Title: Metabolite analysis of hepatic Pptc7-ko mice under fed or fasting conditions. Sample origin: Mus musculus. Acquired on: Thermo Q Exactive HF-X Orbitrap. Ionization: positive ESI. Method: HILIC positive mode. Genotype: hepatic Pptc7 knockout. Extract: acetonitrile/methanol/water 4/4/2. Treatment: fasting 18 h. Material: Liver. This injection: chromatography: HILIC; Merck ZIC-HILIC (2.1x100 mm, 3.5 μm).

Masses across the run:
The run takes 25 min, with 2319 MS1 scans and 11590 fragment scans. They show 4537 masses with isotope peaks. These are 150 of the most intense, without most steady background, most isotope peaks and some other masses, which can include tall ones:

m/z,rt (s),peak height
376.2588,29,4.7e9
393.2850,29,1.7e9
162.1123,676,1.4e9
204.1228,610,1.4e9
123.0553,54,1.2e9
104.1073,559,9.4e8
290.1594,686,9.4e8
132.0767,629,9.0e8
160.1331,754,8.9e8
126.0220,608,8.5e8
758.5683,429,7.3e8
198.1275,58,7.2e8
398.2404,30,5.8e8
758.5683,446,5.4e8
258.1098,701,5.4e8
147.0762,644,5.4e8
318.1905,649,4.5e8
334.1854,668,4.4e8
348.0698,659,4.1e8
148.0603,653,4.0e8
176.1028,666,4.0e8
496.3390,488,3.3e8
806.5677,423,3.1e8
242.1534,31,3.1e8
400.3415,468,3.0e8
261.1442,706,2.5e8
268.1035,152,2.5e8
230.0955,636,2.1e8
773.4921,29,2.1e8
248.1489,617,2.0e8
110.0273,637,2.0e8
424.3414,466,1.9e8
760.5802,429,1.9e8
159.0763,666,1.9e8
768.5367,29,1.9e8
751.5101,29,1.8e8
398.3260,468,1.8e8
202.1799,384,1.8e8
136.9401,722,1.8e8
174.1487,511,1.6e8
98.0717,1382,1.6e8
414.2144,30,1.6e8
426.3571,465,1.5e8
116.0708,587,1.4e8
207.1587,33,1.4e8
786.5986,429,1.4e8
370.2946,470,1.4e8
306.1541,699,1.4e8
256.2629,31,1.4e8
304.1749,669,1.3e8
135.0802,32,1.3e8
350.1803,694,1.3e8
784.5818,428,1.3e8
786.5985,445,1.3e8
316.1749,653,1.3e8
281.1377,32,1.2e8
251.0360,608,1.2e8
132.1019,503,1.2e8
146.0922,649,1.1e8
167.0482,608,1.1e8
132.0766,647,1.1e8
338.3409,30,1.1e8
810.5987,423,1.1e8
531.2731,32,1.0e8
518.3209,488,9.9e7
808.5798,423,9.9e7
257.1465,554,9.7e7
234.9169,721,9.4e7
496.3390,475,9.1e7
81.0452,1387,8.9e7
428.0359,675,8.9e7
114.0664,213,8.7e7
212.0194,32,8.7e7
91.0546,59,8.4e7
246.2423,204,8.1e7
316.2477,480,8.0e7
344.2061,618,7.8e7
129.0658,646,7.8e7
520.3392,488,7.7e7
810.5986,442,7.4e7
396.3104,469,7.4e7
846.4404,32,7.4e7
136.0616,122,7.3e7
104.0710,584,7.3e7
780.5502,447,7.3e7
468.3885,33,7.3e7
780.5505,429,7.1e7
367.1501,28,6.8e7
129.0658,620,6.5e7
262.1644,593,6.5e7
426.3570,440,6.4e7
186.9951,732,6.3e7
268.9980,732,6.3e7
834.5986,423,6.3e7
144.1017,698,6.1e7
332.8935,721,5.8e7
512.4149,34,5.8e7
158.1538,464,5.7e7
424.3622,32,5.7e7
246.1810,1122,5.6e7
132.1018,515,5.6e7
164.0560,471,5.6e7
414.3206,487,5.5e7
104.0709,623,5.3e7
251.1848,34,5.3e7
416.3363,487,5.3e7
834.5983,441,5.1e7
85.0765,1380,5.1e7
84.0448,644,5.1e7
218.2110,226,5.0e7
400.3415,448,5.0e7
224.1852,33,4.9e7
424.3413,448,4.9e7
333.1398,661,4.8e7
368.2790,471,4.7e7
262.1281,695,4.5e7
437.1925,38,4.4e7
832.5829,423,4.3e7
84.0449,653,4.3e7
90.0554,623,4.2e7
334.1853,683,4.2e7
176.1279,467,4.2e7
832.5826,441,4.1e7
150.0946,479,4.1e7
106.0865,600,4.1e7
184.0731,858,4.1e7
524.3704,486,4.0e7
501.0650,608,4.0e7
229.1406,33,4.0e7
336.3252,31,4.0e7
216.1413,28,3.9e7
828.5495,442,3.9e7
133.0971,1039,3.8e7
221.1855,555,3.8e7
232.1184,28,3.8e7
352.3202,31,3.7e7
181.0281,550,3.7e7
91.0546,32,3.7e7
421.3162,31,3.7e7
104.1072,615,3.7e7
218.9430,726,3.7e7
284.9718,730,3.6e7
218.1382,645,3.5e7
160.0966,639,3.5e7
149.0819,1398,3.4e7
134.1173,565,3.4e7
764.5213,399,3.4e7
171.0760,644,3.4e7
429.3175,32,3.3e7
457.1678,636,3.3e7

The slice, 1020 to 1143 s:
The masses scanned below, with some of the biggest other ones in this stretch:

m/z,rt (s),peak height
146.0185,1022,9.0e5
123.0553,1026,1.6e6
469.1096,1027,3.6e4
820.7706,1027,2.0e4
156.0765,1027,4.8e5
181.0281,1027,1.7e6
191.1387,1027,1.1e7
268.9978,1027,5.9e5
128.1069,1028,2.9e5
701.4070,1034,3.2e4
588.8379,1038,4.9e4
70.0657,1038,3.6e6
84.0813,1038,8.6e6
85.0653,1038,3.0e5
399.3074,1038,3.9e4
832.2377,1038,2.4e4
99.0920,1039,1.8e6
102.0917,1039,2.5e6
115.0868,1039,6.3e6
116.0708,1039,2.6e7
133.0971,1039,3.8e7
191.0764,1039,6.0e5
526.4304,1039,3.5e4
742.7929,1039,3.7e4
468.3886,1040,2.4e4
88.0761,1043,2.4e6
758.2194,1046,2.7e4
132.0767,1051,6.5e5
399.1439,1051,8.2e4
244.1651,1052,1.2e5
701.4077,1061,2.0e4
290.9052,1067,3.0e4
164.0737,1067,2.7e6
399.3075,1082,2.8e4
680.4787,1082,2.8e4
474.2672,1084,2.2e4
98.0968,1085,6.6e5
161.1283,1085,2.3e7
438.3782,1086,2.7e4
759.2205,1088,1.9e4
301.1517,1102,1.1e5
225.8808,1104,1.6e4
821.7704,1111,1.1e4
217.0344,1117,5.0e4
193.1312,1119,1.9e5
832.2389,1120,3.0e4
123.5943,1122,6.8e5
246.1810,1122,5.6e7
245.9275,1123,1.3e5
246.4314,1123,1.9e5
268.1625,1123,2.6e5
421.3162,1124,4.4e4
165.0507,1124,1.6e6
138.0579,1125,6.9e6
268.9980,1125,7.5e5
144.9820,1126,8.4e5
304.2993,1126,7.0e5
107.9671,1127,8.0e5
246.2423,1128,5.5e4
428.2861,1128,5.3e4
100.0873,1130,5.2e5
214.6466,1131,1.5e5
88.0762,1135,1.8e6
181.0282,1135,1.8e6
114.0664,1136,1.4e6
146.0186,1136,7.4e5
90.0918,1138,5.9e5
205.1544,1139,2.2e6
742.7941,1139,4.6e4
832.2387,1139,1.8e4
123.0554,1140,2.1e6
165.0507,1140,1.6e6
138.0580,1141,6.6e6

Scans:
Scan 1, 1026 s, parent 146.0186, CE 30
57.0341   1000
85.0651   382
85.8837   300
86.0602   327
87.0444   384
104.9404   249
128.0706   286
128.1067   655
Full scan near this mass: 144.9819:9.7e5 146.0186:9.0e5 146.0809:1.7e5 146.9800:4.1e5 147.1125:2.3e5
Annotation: Formula: undetermined. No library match.

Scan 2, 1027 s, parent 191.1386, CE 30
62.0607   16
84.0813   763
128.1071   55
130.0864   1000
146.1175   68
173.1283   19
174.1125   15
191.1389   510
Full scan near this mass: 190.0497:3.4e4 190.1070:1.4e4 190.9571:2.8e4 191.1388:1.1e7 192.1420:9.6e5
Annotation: [M+H]+ of C8H18N2O3, probably 2-amino-6-(2-hydroxyethylamino)hexanoic acid, NC(CCCCNCCO)C(=O)O.
Structure candidates for C8H18N2O3 [M+H]+, most likely first: 2-amino-6-(2-hydroxyethylamino)hexanoic acid, NC(CCCCNCCO)C(=O)O 74%; other 26%
Fragment ions: 84.0813: C5H10N+ (C3H9NO3 lost); 128.1071: C7H14NO+ (CH5NO2 lost); 130.0864: C6H12NO2+ from *CCCCC(N)C(=O)O; 146.1175: C7H16NO2+ (CH3NO lost); 191.1389: C8H19N2O3+ (precursor)

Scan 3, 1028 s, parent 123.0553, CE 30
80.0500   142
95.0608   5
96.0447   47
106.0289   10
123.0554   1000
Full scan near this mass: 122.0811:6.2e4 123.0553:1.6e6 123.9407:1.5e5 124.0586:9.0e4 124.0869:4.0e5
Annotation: [M+H]+ of C6H6N2O, probably Nicotinamide, NC(=O)c1cccnc1.
Structure candidates for C6H6N2O [M+H]+, most likely first: Nicotinamide, NC(=O)c1cccnc1 73%; other 27%
Fragment ions: 80.0500: C5H6N+ (HNCO lost); 96.0447: C5H6NO+ (HCN lost); 106.0289: C6H4NO+ (NH3 lost); 123.0554: C6H7N2O+ (precursor)

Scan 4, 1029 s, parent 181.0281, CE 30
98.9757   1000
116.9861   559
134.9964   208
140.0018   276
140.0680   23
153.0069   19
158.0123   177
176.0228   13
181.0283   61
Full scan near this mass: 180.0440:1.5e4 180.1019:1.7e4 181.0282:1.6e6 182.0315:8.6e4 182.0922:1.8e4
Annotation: Likely calcium adduct ion: CaC6H9N2O2+.

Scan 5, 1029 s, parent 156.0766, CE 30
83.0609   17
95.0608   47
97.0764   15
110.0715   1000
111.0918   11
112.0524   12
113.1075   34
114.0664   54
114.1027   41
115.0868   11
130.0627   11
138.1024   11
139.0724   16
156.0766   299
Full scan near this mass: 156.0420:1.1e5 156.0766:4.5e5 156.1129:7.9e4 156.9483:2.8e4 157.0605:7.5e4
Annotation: [M+H]+ of C6H9N3O2, probably histidine, NC(Cc1c[nH]cn1)C(=O)O.
Structure candidates for C6H9N3O2 [M+H]+, most likely first: histidine, NC(Cc1c[nH]cn1)C(=O)O 89%; other 11%
Fragment ions: 95.0608: C5H7N2+ (CH3NO2 lost); 110.0715: C5H8N3+ histidine immonium; 114.0664: C4H8N3O+ (C2H2O lost); 156.0766: C6H10N3O2+ (precursor)

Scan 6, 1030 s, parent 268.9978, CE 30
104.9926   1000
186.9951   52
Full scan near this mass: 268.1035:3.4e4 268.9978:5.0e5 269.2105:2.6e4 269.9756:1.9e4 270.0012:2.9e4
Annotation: Likely salt cluster ion: C6H9O6Na4+.

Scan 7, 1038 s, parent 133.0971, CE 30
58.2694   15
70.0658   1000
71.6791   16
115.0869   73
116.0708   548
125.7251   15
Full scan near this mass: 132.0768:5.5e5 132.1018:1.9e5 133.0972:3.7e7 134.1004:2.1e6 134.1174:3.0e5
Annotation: [M+H]+ of C5H12N2O2, probably Ornithine, NCCCC(N)C(=O)O.
Structure candidates for C5H12N2O2 [M+H]+, most likely first: Ornithine, NCCCC(N)C(=O)O 83%; other 17%
Fragment ions: 70.0658: C4H8N+ (CH5NO2 lost); 115.0869: C5H11N2O+ (H2O lost); 116.0708: C5H10NO2+ (NH3 lost)

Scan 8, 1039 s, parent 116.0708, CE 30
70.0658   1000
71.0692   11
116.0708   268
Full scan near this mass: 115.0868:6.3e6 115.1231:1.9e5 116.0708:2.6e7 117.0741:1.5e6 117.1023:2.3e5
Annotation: Elutes with scan 7, and the two masses fit one molecule, C5H12N2O2, as [M+H]+ there and [M+H-NH3]+ here. From this scan alone: [M+H]+ of C5H9NO2: Proline, O=C(O)C1CCCN1.
Structure candidates for C5H9NO2 [M+H]+, most likely first: Proline, O=C(O)C1CCCN1 92%; other 8%
Fragment ions: 70.0658: C4H8N+ pyrrolinium (proline/pyrrolidine immonium); 116.0708: C5H10NO2+ (precursor)

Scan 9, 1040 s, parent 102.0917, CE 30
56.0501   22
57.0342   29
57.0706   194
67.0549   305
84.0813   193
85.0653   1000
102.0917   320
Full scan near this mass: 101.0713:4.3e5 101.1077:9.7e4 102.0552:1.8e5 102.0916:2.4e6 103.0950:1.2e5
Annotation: Losses from the precursor: NH3 to 85.0653, H2O to 84.0813, H2O + NH3 to 67.0549, CH3NO to 57.0706. Low-mass fragments fit 85.0653 C5H9O+, 84.0813 C5H10N+. Formula: undetermined. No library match.

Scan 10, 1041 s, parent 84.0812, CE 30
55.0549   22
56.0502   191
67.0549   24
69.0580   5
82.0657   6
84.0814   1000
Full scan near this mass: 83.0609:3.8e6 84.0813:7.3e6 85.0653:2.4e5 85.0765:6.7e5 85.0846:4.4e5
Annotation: Losses from the precursor: NH3 to 67.0549, C2H4 to 56.0502. Formula: undetermined. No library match.

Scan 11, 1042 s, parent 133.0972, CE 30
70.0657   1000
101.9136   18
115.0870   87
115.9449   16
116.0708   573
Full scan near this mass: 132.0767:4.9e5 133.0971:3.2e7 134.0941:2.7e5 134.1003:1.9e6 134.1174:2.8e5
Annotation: [M+H]+ of C5H12N2O2, probably Ornithine, NCCCC(N)C(=O)O. Class: Carboxylic acids and derivatives.
Structure candidates for C5H12N2O2 [M+H]+, most likely first: Ornithine, NCCCC(N)C(=O)O 83%; other 17%
Fragment ions: 70.0657: C4H8N+ (CH5NO2 lost); 115.0870: C5H11N2O+ (H2O lost); 116.0708: C5H10NO2+ (NH3 lost)

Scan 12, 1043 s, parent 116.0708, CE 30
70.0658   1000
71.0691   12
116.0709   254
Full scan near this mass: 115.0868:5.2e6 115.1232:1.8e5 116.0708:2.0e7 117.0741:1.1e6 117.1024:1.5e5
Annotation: Comes out with scan 7, and the two masses fit one molecule, C5H12N2O2, as [M+H]+ there and [M+H-NH3]+ here. Going by this scan only: [M+H]+ of C5H9NO2: Proline, O=C(O)C1CCCN1. Class: Carboxylic acids and derivatives.
Structure candidates for C5H9NO2 [M+H]+, most likely first: Proline, O=C(O)C1CCCN1 92%; other 8%
Fragment ions: 70.0658: C4H8N+ pyrrolinium (proline/pyrrolidine immonium); 116.0709: C5H10NO2+ (precursor)

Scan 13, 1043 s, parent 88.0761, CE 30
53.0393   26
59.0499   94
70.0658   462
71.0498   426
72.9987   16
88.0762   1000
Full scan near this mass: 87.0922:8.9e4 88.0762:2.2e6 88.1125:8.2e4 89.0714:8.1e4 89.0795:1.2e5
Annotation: C4H10NO+; most likely C4H9NO as [M+H]+. No structure assigned.
Structure candidates for C4H9NO [M+H]+, most likely first: 3-aminobut-3-en-2-ol, C=C(N)C(C)O 12%; 1-aminobut-3-en-1-ol, C=CCC(N)O 4%; 2-methylazetidin-2-ol, CC1(O)CCN1 4%; other 80%
Fragment ions: 53.0393: C4H5+ (H2O + NH3 lost); 59.0499: C3H7O+ (CH3N lost); 70.0658: C4H8N+ (H2O lost); 71.0498: C4H7O+ (NH3 lost); 88.0762: C4H10NO+ (precursor)

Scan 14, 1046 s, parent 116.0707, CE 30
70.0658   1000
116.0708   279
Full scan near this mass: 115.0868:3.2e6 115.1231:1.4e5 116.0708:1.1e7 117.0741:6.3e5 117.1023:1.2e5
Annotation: Elutes with scan 7, and the two masses fit one molecule, C5H12N2O2, as [M+H]+ there and [M+H-NH3]+ here. That would make the ion C5H10NO2+.
Fragment ions: 70.0658: C4H8N+ (CH2O2 lost); 116.0708: C5H10NO2+ (precursor)

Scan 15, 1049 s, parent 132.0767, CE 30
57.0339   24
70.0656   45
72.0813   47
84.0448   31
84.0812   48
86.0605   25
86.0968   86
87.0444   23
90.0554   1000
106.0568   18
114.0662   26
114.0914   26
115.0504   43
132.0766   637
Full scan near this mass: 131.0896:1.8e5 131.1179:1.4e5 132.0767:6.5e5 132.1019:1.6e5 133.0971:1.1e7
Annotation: [M+H]+ of C4H9N3O2, probably Creatine, CN(CC(=O)O)C(=N)N.
Structure candidates for C4H9N3O2 [M+H]+, most likely first: Creatine, CN(CC(=O)O)C(=N)N 87%; other 13%
Fragment ions: 90.0554: C3H8NO2+ (CH2N2 lost); 115.0504: C4H7N2O2+ (NH3 lost); 132.0766: C4H10N3O2+ (precursor)

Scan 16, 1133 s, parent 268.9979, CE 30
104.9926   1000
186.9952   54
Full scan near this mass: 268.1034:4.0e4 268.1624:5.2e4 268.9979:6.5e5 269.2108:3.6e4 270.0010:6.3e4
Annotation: Likely salt cluster ion: C6H9O6Na4+.

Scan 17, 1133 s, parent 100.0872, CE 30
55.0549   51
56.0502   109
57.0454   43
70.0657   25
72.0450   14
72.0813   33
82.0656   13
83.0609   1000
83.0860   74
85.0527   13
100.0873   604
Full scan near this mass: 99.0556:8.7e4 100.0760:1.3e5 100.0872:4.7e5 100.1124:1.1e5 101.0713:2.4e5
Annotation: Losses from the precursor: NH3 to 83.0609. Low-mass fragments fit 83.0860 C6H11+, 83.0609 C4H7N2+. Formula: undetermined. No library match.

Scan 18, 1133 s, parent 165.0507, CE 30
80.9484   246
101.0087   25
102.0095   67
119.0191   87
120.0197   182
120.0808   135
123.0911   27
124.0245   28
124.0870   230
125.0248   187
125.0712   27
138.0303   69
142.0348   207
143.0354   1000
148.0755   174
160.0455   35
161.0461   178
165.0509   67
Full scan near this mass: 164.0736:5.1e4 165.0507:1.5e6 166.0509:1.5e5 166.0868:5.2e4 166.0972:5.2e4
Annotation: Likely magnesium adduct ion: MgC6H9N2O2+. This scan alone may not settle the call.

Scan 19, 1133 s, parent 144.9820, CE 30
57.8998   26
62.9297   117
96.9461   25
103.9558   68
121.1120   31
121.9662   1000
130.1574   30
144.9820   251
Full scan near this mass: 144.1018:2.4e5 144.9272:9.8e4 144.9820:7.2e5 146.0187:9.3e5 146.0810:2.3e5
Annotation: Reads as inorganic or metal-containing ion.

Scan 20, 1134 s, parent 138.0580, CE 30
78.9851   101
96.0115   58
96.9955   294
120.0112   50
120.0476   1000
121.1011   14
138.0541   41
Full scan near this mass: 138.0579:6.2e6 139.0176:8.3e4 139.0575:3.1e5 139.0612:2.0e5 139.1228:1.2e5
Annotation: Losses from the precursor: H2O to 120.0476, C3H9N to 78.9851. Tentative formulas, best first: C4H12NO2S+, score 0.84. Top candidate: [M+H]+ of C4H11NO2S. If C4H12NO2S+: peaks explained: 120.0476 C4H10NOS+, 96.0115 CH6NO2S+, 78.9851 CH3O2S+. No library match.

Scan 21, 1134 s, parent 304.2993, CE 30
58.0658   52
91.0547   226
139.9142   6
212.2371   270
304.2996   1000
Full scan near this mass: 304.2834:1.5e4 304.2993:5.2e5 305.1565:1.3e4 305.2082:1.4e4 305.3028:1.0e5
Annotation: [M]+ of C21H38N; a weak lead is Benzododecinium, CCCCCCCCCCCC[N+](C)(C)Cc1ccccc1 or something close to it.
Fragment ions: 58.0658: C3H8N+; 91.0547: C7H7+; 212.2371: C14H30N+ (C7H8 lost); 304.2996: C21H38N+ (precursor)

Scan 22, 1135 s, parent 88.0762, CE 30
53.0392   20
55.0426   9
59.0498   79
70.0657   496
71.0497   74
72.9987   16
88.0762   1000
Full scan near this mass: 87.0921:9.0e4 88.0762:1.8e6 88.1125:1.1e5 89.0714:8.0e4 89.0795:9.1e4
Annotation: C4H10NO+; most likely C4H9NO as [M+H]+. No structure assigned.
Structure candidates for C4H9NO [M+H]+, most likely first: 3-aminobut-3-en-2-ol, C=C(N)C(C)O 12%; 1-aminobut-3-en-1-ol, C=CCC(N)O 4%; 2-methylazetidin-2-ol, CC1(O)CCN1 4%; other 80%
Fragment ions: 53.0392: C4H5+ (H2O + NH3 lost); 59.0498: C3H7O+ (CH3N lost); 70.0657: C4H8N+ (H2O lost); 71.0497: C4H7O+ (NH3 lost); 88.0762: C4H10NO+ (precursor)

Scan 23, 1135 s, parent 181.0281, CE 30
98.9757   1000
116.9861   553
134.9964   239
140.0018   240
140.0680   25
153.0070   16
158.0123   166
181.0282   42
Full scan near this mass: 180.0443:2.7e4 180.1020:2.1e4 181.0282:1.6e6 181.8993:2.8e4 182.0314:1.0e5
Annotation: Likely calcium adduct ion: CaC6H9N2O2+.

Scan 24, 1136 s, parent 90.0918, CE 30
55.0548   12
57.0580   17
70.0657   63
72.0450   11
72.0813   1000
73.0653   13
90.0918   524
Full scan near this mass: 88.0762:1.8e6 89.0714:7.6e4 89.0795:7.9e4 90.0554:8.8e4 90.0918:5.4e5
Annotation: C4H12NO+; most likely C4H11NO as [M+H]+. No structure assigned.
Structure candidates for C4H11NO [M+H]+, most likely first: Dimethylethanolamine, CN(C)CCO 48%; 2-(ethylamino)ethanol, CCNCCO 4%; other 48%
Fragment ions: 72.0813: C4H10N+ (H2O lost); 90.0918: C4H12NO+ (precursor)

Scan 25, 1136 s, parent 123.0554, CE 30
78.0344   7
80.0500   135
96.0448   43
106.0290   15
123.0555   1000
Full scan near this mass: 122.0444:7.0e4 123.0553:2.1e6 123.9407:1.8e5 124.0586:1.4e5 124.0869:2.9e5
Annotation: Tentatively Nicotinamide, NC(=O)c1cccnc1 (C6H6N2O, [M+H]+).
Structure candidates for C6H6N2O [M+H]+, most likely first: Nicotinamide, NC(=O)c1cccnc1 65%; other 35%
Fragment ions: 78.0344: C5H4N+ (CH3NO lost); 80.0500: C5H6N+ (HNCO lost); 96.0448: C5H6NO+ (HCN lost); 106.0290: C6H4NO+ (NH3 lost); 123.0555: C6H7N2O+ (precursor)

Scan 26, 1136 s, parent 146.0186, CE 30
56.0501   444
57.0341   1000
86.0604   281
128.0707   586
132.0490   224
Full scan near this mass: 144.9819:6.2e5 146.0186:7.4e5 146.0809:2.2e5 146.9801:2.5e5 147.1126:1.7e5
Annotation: Formula: undetermined. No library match.

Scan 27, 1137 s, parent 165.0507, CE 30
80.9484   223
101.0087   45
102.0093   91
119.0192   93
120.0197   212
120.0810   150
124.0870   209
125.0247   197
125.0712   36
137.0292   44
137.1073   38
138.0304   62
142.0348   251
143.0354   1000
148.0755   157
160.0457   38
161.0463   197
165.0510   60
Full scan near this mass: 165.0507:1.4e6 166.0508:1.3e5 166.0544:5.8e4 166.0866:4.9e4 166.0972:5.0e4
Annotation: Likely magnesium adduct ion: MgC6H9N2O2+. This scan alone may not settle the call.

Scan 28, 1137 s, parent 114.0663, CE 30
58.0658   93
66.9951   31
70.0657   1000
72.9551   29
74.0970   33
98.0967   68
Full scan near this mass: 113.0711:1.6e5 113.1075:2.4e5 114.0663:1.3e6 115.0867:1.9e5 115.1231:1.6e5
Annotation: C4H8N3O+; most likely C4H7N3O as [M+H]+. No structure assigned.

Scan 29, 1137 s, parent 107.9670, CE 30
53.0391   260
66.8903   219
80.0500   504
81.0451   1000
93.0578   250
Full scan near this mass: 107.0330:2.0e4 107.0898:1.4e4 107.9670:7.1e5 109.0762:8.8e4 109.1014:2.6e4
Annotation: Formula: undetermined. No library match.

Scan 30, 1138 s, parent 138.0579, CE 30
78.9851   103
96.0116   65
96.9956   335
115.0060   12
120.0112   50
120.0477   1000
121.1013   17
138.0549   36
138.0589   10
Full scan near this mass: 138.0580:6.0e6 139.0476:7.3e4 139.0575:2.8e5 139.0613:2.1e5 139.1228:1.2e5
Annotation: Losses from the precursor: H2O to 120.0477, C3H9N to 78.9851. Formula: undetermined. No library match.

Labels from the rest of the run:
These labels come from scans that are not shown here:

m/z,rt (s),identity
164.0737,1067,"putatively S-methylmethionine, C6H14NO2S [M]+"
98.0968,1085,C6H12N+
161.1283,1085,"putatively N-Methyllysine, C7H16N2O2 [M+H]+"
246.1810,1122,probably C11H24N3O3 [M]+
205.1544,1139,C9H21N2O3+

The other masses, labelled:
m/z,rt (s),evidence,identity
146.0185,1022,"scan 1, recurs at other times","unlabelled (perhaps background, or a peak's tail)"
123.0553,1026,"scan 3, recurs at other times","likely Nicotinamide, C6H6N2O [M+H]+ (perhaps background, or a peak's tail)"
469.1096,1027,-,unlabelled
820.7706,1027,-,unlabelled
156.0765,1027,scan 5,"likely histidine, C6H9N3O2 [M+H]+"
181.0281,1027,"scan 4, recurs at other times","probably a calcium adduct ion (perhaps background, or a peak's tail)"
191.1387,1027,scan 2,"likely 2-amino-6-(2-hydroxyethylamino)hexanoic acid, C8H18N2O3 [M+H]+"
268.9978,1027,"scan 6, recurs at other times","probably a salt cluster ion (perhaps background, or a peak's tail)"
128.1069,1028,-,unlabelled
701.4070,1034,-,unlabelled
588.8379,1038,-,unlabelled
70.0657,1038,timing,probably an in-source fragment of the molecule that gives 133.0971 (likely Ornithine)
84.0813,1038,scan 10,unlabelled
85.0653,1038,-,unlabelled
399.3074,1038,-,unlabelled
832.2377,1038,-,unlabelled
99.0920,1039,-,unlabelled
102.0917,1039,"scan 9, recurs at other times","unlabelled (perhaps background, or a peak's tail)"
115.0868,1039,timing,probably [M+H-H2O]+ of the molecule that gives 133.0971 (likely Ornithine)
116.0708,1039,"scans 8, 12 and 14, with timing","Proline, C5H9NO2 [M+H]+, though it may just be [M+H-NH3]+ of the molecule that gives 133.0971 (likely Ornithine)"
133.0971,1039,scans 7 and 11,"likely Ornithine, C5H12N2O2 [M+H]+"
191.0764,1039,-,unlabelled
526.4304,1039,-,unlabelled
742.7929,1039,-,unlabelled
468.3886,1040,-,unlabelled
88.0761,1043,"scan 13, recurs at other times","probably C4H9NO [M+H]+ (perhaps background, or a peak's tail)"
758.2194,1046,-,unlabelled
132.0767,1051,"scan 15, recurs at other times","likely Creatine, C4H9N3O2 [M+H]+ (perhaps background, or a peak's tail)"
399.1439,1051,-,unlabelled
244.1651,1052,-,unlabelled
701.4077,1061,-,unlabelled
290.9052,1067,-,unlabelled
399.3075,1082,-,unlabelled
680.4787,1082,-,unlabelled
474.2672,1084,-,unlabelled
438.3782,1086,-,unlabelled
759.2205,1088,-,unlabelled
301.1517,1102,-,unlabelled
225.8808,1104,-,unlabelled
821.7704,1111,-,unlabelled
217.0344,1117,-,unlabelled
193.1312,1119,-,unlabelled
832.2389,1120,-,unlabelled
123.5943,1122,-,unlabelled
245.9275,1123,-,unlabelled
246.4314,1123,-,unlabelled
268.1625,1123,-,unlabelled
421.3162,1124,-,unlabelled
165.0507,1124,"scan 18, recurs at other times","probably a magnesium adduct ion (perhaps background, or a peak's tail)"
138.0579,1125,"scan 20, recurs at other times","unlabelled (perhaps background, or a peak's tail)"
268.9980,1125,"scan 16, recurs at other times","probably a salt cluster ion (perhaps background, or a peak's tail)"
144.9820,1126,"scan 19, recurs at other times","probably an inorganic or metal-containing ion (perhaps background, or a peak's tail)"
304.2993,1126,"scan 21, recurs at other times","tentatively Benzododecinium or an isomer, C21H38N [M]+, usually a lab contaminant (perhaps background, or a peak's tail)"
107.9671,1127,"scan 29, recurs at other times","unlabelled (perhaps background, or a peak's tail)"
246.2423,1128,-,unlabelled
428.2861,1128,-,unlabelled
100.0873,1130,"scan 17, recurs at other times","unlabelled (perhaps background, or a peak's tail)"
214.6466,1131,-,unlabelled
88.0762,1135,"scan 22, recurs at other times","probably C4H9NO [M+H]+ (perhaps background, or a peak's tail)"
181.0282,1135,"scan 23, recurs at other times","probably a calcium adduct ion (perhaps background, or a peak's tail)"
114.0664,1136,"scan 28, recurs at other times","probably C4H7N3O [M+H]+ (perhaps background, or a peak's tail)"
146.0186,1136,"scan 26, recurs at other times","unlabelled (perhaps background, or a peak's tail)"
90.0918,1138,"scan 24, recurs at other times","probably C4H11NO [M+H]+ (perhaps background, or a peak's tail)"
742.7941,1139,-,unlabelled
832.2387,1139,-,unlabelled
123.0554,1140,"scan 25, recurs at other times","tentatively Nicotinamide, C6H6N2O [M+H]+ (perhaps background, or a peak's tail)"
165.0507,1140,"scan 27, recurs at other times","probably a magnesium adduct ion (perhaps background, or a peak's tail)"
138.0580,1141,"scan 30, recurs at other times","unlabelled (perhaps background, or a peak's tail)"

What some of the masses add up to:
- At 1039 s, 3 masses probably come from one molecule, likely Ornithine (C5H12N2O2): 133.0971 [M+H]+, 115.0868 [M+H-H2O]+ and 70.0657 fragment.